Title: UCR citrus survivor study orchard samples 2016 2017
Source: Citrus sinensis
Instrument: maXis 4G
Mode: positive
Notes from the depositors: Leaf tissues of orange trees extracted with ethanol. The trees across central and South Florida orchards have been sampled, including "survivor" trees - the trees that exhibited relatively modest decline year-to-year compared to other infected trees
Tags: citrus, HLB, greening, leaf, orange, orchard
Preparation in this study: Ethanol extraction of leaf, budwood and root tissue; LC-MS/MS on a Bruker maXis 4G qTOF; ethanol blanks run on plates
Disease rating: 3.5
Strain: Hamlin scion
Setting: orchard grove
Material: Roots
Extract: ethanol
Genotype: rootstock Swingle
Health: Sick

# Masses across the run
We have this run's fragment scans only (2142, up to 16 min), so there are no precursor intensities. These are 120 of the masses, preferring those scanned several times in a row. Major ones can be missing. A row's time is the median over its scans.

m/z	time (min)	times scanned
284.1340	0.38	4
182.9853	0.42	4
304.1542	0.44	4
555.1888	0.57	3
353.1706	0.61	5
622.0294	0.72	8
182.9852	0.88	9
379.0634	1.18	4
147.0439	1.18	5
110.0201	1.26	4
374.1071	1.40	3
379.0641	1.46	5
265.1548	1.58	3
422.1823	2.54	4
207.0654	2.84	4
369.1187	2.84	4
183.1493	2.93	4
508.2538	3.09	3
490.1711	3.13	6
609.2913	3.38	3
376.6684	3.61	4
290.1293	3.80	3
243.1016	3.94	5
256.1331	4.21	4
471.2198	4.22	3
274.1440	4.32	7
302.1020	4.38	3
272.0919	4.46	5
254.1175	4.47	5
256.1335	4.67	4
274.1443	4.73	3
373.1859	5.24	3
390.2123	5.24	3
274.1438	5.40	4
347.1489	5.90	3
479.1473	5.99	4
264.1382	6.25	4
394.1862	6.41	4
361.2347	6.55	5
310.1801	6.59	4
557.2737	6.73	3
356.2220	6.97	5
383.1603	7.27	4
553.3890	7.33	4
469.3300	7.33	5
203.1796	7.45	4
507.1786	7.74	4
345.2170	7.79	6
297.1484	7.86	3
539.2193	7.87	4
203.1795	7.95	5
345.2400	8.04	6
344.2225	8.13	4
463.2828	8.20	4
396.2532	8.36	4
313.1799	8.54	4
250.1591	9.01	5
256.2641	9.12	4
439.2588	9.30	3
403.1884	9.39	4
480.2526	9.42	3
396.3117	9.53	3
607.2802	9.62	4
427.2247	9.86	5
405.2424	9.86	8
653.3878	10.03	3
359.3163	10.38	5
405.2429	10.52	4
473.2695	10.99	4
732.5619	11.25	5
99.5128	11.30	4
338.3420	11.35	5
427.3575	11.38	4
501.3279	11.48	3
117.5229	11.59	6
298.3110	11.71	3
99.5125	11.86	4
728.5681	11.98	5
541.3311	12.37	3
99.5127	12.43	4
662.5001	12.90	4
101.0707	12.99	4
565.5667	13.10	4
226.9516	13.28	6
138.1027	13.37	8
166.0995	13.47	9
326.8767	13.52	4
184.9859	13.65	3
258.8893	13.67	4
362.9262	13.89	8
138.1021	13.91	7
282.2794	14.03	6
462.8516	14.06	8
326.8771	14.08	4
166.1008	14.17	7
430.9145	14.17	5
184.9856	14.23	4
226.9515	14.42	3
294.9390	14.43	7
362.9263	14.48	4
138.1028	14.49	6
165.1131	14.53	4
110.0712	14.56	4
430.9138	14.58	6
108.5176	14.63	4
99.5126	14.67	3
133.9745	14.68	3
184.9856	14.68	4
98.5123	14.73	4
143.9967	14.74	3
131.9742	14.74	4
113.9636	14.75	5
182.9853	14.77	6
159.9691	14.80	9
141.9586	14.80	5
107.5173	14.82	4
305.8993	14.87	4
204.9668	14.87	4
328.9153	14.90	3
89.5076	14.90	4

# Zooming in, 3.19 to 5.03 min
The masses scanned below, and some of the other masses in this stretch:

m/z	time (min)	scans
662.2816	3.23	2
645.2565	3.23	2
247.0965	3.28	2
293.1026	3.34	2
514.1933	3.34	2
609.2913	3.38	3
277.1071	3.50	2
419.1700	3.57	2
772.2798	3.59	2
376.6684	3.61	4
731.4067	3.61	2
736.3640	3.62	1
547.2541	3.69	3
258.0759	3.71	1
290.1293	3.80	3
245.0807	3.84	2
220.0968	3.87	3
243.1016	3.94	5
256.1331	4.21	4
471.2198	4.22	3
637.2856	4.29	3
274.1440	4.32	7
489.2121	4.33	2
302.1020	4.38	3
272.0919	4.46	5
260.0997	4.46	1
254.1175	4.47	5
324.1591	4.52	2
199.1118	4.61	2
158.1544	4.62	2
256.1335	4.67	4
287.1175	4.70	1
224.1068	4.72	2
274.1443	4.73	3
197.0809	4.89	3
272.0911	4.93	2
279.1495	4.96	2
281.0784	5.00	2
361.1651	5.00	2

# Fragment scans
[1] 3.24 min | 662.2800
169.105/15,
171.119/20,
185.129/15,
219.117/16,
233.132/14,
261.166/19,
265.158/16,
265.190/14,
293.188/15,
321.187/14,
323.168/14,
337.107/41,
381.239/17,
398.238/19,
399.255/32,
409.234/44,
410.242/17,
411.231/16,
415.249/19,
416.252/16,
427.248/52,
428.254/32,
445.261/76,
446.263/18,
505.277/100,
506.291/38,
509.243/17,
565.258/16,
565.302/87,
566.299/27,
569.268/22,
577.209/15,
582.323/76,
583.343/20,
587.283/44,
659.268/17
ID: Ion formula probably C30H48NO13S+. A better scan would help confirm this. Confidence 0.69.
Peak formulas, by exact mass: 587.283 C29H47O10S+ (CHNO3 lost); 582.323 C30H48NO10+ (SO3 lost); 577.209 C29H37O10S+; 565.302 C30H45O10+ (H3NO3S lost); 509.243 C23H41O10S+ (C7H7NO3 lost); 506.291 C28H44NO5S+ (C2H4O8 lost); 505.277 C28H41O8+ (C2H7NO5S lost); 410.242 C18H36NO9+; 381.239 C25H33O3+; 293.188 C21H25O+; 265.158 C19H21O+; 233.132 C18H17+; 219.117 C17H15+; 169.105 C10H17S+

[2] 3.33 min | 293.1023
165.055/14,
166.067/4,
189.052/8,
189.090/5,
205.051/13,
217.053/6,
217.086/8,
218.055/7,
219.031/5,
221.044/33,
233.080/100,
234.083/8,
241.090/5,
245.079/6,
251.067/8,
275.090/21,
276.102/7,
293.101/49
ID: Likely formula C15H16O6 ([M+H]+, ion C15H17O6+). Confidence 0.96. Likely class: Coumarins and derivatives.
Chance of each structure for C15H16O6 [M+H]+: 0.32 Grandmarin, COc1cc2c(c3oc(=O)ccc13)C(O)C(O)C(C)(C)O2; 0.68 other
Peak formulas, by exact mass: 293.101 precursor; 275.090 C15H15O5+ (H2O lost); 245.079 C14H13O4+ (CH4O2 lost); 233.080 C13H13O4+ (C2H4O2 lost); 221.044 C11H9O5+ (C4H8O lost); 219.031 C11H7O5+ (C4H10O lost); 217.086 C13H13O3+ (C2H4O3 lost); 205.051 C11H9O4+ (C4H8O2 lost); 189.090 C12H13O2+ (C3H4O4 lost); 165.055 C9H9O3+ (C6H8O3 lost)

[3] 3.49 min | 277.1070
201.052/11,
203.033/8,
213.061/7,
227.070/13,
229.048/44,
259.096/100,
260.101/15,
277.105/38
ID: Likely formula C15H16O5 ([M+H]+, ion C15H17O5+). Confidence 0.97. Likely class: Coumarins and derivatives.
Peak formulas, by exact mass: 277.105 precursor; 259.096 C15H15O4+ (H2O lost); 229.048 C13H9O4+; 227.070 C14H11O3+; 203.033 C11H7O4+ (C4H10O lost)

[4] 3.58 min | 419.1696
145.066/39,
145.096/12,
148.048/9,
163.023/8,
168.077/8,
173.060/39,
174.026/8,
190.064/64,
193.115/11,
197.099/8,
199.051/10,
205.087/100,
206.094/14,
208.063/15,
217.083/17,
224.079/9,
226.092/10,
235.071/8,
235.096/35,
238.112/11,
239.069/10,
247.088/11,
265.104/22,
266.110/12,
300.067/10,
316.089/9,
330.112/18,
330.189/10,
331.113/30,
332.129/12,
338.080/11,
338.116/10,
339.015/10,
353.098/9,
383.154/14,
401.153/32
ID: Tentatively syringaresinol, COc1cc(C2OCC3C(c4cc(OC)c(O)c(OC)c4)OCC23)cc(OC)c1O (C22H26O8, [M+H]+). Confidence 0.56. Likely class: Furanoid lignans.
Chance of each structure for C22H26O8 [M+H]+: 0.56 syringaresinol, COc1cc(C2OCC3C(c4cc(OC)c(O)c(OC)c4)OCC23)cc(OC)c1O; 0.08 COc1cc(CC2COC(c3ccc(O)c(OC)c3)C2(O)COC(C)=O)ccc1O; 0.36 other
Peak formulas, by exact mass: 239.069 C15H11O3+ (C7H16O5 lost); 235.096 C13H15O4+ (C9H12O4 lost); 205.087 C12H13O3+; 173.060 C11H9O2+; 163.023 C5H7O6+

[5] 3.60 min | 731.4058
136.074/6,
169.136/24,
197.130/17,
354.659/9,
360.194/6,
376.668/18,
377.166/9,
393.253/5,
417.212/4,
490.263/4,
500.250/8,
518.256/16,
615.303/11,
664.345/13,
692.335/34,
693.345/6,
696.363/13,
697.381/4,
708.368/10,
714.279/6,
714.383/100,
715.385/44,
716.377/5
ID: Likely formula C35H51N7O9 ([M+NH4]+, ion C35H55N8O9+). Confidence 0.81.
Chance of each structure for C35H51N7O9 [M+NH4]+: 0.10 CC(C)C1NC(=O)C2CCCN2C(=O)C(C(C)C)NC(=O)C2CCCN2C(=O)C(C(C)O)NC(=O)CNC(=O)C(Cc2ccc(O)cc2)NC1=O (in silico); 0.90 other
Peak formulas, by exact mass: 714.383 C35H52N7O9+ (NH3 lost); 664.345 C34H46N7O7+; 518.256 C20H36N7O9+; 197.130 C10H17N2O2+

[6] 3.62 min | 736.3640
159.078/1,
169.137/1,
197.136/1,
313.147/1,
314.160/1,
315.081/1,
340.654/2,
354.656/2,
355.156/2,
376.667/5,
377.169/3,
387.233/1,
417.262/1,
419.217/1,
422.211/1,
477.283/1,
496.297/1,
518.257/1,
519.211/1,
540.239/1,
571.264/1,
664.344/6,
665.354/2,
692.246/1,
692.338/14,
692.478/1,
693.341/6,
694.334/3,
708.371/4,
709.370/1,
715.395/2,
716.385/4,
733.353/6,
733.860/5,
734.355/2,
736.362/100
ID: Elutes with scan 5, and together they fit one molecule, C35H51N7O9, as [M+NH4]+ there and [M+Na]+ here. That would make the ion C35H51N7NaO9+.
Peak formulas, by exact mass: 736.362 precursor; 708.371 C34H51N7NaO8+ (CO lost); 665.354 C34H50N4NaO8+ (CHN3O lost)

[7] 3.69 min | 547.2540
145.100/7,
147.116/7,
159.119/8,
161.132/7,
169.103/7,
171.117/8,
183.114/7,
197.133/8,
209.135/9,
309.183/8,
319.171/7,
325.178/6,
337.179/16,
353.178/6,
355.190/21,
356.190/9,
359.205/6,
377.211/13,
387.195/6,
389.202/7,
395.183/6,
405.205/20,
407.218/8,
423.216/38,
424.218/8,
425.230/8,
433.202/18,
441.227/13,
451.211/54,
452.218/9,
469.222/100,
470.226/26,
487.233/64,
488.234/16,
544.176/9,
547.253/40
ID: Ion formula C29H39O10+; adduct and structure open. Confidence 0.99.
Peak formulas, by exact mass: 547.253 precursor; 487.233 C27H35O8+ (C2H4O2 lost); 469.222 C27H33O7+ (C2H6O3 lost); 451.211 C27H31O6+; 441.227 C26H33O6+ (C3H6O4 lost); 433.202 C27H29O5+; 425.230 C26H33O5+ (C3H6O5 lost); 423.216 C26H31O5+ (C3H8O5 lost); 405.205 C26H29O4+; 395.183 C24H27O5+ (C5H12O5 lost); 387.195 C26H27O3+; 377.211 C25H29O3+ (C4H10O7 lost); 359.205 C18H31O7+ (C11H8O3 lost); 355.190 C22H27O4+ (C7H12O6 lost); 337.179 C22H25O3+; 325.178 C21H25O3+; 319.171 C22H23O2+; 309.183 C21H25O2+; 197.133 C15H17+; 171.117 C13H15+; 161.132 C12H17+; 147.116 C11H15+; 145.100 C11H13+

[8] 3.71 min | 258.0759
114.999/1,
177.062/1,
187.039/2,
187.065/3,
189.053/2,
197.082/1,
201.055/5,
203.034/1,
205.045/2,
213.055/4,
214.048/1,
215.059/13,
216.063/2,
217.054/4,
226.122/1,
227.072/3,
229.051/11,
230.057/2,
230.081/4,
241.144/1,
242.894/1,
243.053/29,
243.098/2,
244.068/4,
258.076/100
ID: Likely formula C14H11NO4 ([M+H]+, ion C14H12NO4+). Confidence 0.72.
Peak formulas, by exact mass: 258.076 precursor; 230.081 C13H12NO3+ (CO lost); 229.051 C13H9O4+ (CH3N lost); 213.055 C13H9O3+ (CH3NO lost); 203.034 C11H7O4+ (C3H5N lost); 201.055 C12H9O3+ (C2H3NO lost); 189.053 C11H9O3+ (C3H3NO lost); 187.039 C11H7O3+ (C3H5NO lost)

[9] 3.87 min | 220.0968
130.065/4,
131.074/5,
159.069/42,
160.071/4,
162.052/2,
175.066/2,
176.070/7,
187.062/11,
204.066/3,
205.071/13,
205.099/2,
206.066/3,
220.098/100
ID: Ion formula C12H14NO3+; adduct and structure open. Confidence 1.00.
Peak formulas, by exact mass: 220.098 precursor; 204.066 C11H10NO3+ (CH4 lost); 176.070 C10H10NO2+ (C2H4O lost); 130.065 C9H8N+ (C3H6O3 lost)

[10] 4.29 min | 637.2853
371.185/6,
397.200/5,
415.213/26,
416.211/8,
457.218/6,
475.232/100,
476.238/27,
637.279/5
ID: Likely formula C32H44O13 ([M+H]+, ion C32H45O13+). Confidence 0.93.
Peak formulas, by exact mass: 637.279 precursor; 475.232 C26H35O8+ (C6H10O5 lost); 415.213 C24H31O6+; 397.200 C24H29O5+; 371.185 C22H27O5+

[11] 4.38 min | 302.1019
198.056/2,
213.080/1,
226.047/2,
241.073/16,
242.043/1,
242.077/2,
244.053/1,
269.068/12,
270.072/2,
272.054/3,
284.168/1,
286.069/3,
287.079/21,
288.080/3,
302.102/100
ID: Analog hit: 2-hydroxy-1,3-dimethoxy-10-methylacridin-9-one | COc1cc2c(c(OC)c1O)c(=O)c1ccccc1n2C | [M+H]+ | delta +15.9949 | +O. Formula C16H15NO5, [M+H]+. Likely change: an extra oxygen (hydroxylated or oxidized form). The link is tentative.
Peak formulas, by exact mass: 302.102 precursor; 286.069 C15H12NO5+ (CH4 lost); 272.054 C14H10NO5+ (C2H6 lost); 242.043 C13H8NO4+ (C3H8O lost); 198.056 C12H8NO2+ (C4H8O3 lost)

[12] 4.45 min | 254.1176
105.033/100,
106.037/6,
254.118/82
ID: Ion formula C16H16NO2+; adduct and structure open. Confidence 0.98.
Peak formulas, by exact mass: 254.118 precursor; 105.033 C7H5O+ (C9H11NO lost)

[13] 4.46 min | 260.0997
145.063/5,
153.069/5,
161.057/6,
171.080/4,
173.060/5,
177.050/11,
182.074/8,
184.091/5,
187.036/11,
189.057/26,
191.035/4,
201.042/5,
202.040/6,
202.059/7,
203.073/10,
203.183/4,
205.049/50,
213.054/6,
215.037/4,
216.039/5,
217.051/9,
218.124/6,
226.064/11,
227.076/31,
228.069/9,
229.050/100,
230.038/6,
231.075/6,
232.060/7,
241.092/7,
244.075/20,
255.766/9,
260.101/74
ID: Ion formula probably C15H15O4+. What was isolated is the M+1 isotope of that ion. Confidence 0.82.

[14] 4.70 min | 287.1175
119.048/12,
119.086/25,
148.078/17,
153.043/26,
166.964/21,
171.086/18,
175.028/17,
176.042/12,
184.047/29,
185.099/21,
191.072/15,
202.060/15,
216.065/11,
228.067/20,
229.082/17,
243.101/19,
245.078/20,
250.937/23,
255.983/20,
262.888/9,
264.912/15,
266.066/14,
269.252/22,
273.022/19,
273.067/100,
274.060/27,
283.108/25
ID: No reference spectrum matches. No confident formula. Low-mass fragments fit 171.086 C6H11N4O2+, 119.086 C9H11+.

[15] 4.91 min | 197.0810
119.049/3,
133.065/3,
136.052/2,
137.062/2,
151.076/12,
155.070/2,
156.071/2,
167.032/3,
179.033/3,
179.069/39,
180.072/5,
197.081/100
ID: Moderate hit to Xanthoxylin, COc1cc(O)c(C(C)=O)c(OC)c1; C10H12O4 as [M+H]+. The formula is firmer than the structure. (Organic oxygen compounds > Organooxygen compounds).
Peak formulas, by exact mass: 197.081 precursor; 179.069 C10H11O3+ (H2O lost); 155.070 C8H11O3+ (C2H2O lost); 151.076 C9H11O2+ (CH2O2 lost); 133.065 C9H9O+ (CH2O2 + H2O lost); 119.049 C8H7O+ (C2H6O3 lost)

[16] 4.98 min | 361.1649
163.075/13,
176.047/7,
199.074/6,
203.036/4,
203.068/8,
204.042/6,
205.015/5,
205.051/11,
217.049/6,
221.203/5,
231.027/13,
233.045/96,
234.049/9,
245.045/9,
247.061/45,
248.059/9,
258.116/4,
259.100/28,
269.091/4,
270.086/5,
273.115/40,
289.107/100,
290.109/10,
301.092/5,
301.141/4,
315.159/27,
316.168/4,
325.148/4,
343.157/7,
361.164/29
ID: Likely formula C20H24O6 ([M+H]+, ion C20H25O6+). Confidence 0.94.
Peak formulas, by exact mass: 343.157 C20H23O5+ (H2O lost); 315.159 C19H23O4+ (CH2O2 lost); 289.107 C16H17O5+ (C4H8O lost); 273.115 C16H17O4+ (C4H8O2 lost); 247.061 C13H11O5+ (C7H14O lost); 245.045 C13H9O5+ (C7H16O lost); 233.045 C12H9O5+ (C8H16O lost); 217.049 C12H9O4+ (C8H16O2 lost); 205.051 C11H9O4+ (C9H16O2 lost); 203.036 C11H7O4+ (C9H18O2 lost); 199.074 C13H11O2+ (C7H14O4 lost); 163.075 C10H11O2+ (C10H14O4 lost)

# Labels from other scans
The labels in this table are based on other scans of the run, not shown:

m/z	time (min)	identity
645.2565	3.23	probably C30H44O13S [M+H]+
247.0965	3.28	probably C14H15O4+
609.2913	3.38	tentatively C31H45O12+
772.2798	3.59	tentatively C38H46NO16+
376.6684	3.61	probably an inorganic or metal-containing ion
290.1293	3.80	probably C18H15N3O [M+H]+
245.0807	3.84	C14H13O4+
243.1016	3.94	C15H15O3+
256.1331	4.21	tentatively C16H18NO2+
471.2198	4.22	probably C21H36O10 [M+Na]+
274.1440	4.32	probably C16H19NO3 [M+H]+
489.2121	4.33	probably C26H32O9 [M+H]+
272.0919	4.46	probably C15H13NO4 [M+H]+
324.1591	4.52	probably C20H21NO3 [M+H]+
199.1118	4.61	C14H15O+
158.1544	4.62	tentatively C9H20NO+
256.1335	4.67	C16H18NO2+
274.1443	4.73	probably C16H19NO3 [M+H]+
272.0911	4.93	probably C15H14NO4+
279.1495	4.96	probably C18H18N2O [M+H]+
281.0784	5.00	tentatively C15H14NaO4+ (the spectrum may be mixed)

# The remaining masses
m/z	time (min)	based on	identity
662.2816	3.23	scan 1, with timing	probably [M+NH4]+ of the molecule that gives 645.2565 (C30H44O13S)
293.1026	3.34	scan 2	probably C15H16O6 [M+H]+
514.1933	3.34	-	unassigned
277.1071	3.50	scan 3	probably C15H16O5 [M+H]+
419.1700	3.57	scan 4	tentatively syringaresinol, C22H26O8 [M+H]+
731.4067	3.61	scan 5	probably C35H51N7O9 [M+NH4]+
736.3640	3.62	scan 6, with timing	probably [M+Na]+ of the molecule that gives 731.4067 (C35H51N7O9)
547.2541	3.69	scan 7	C29H39O10+
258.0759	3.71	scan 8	probably C14H11NO4 [M+H]+
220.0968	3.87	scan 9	C12H14NO3+
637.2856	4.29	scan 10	probably C32H44O13 [M+H]+
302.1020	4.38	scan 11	probably C16H15NO5 [M+H]+
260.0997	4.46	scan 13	perhaps an isotope peak of C15H15O4+
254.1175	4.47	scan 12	C16H16NO2+
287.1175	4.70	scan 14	unassigned
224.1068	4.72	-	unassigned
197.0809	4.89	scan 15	tentatively Xanthoxylin or an isomer, C10H12O4 [M+H]+
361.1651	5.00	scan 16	probably C20H24O6 [M+H]+

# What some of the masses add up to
- At 3.23 min, 2 masses probably come from one molecule, C30H44O13S: 645.2565 [M+H]+ and 662.2816 [M+NH4]+.
- At 3.61 min, 2 masses probably come from one molecule, C35H51N7O9: 731.4067 [M+NH4]+ and 736.3640 [M+Na]+.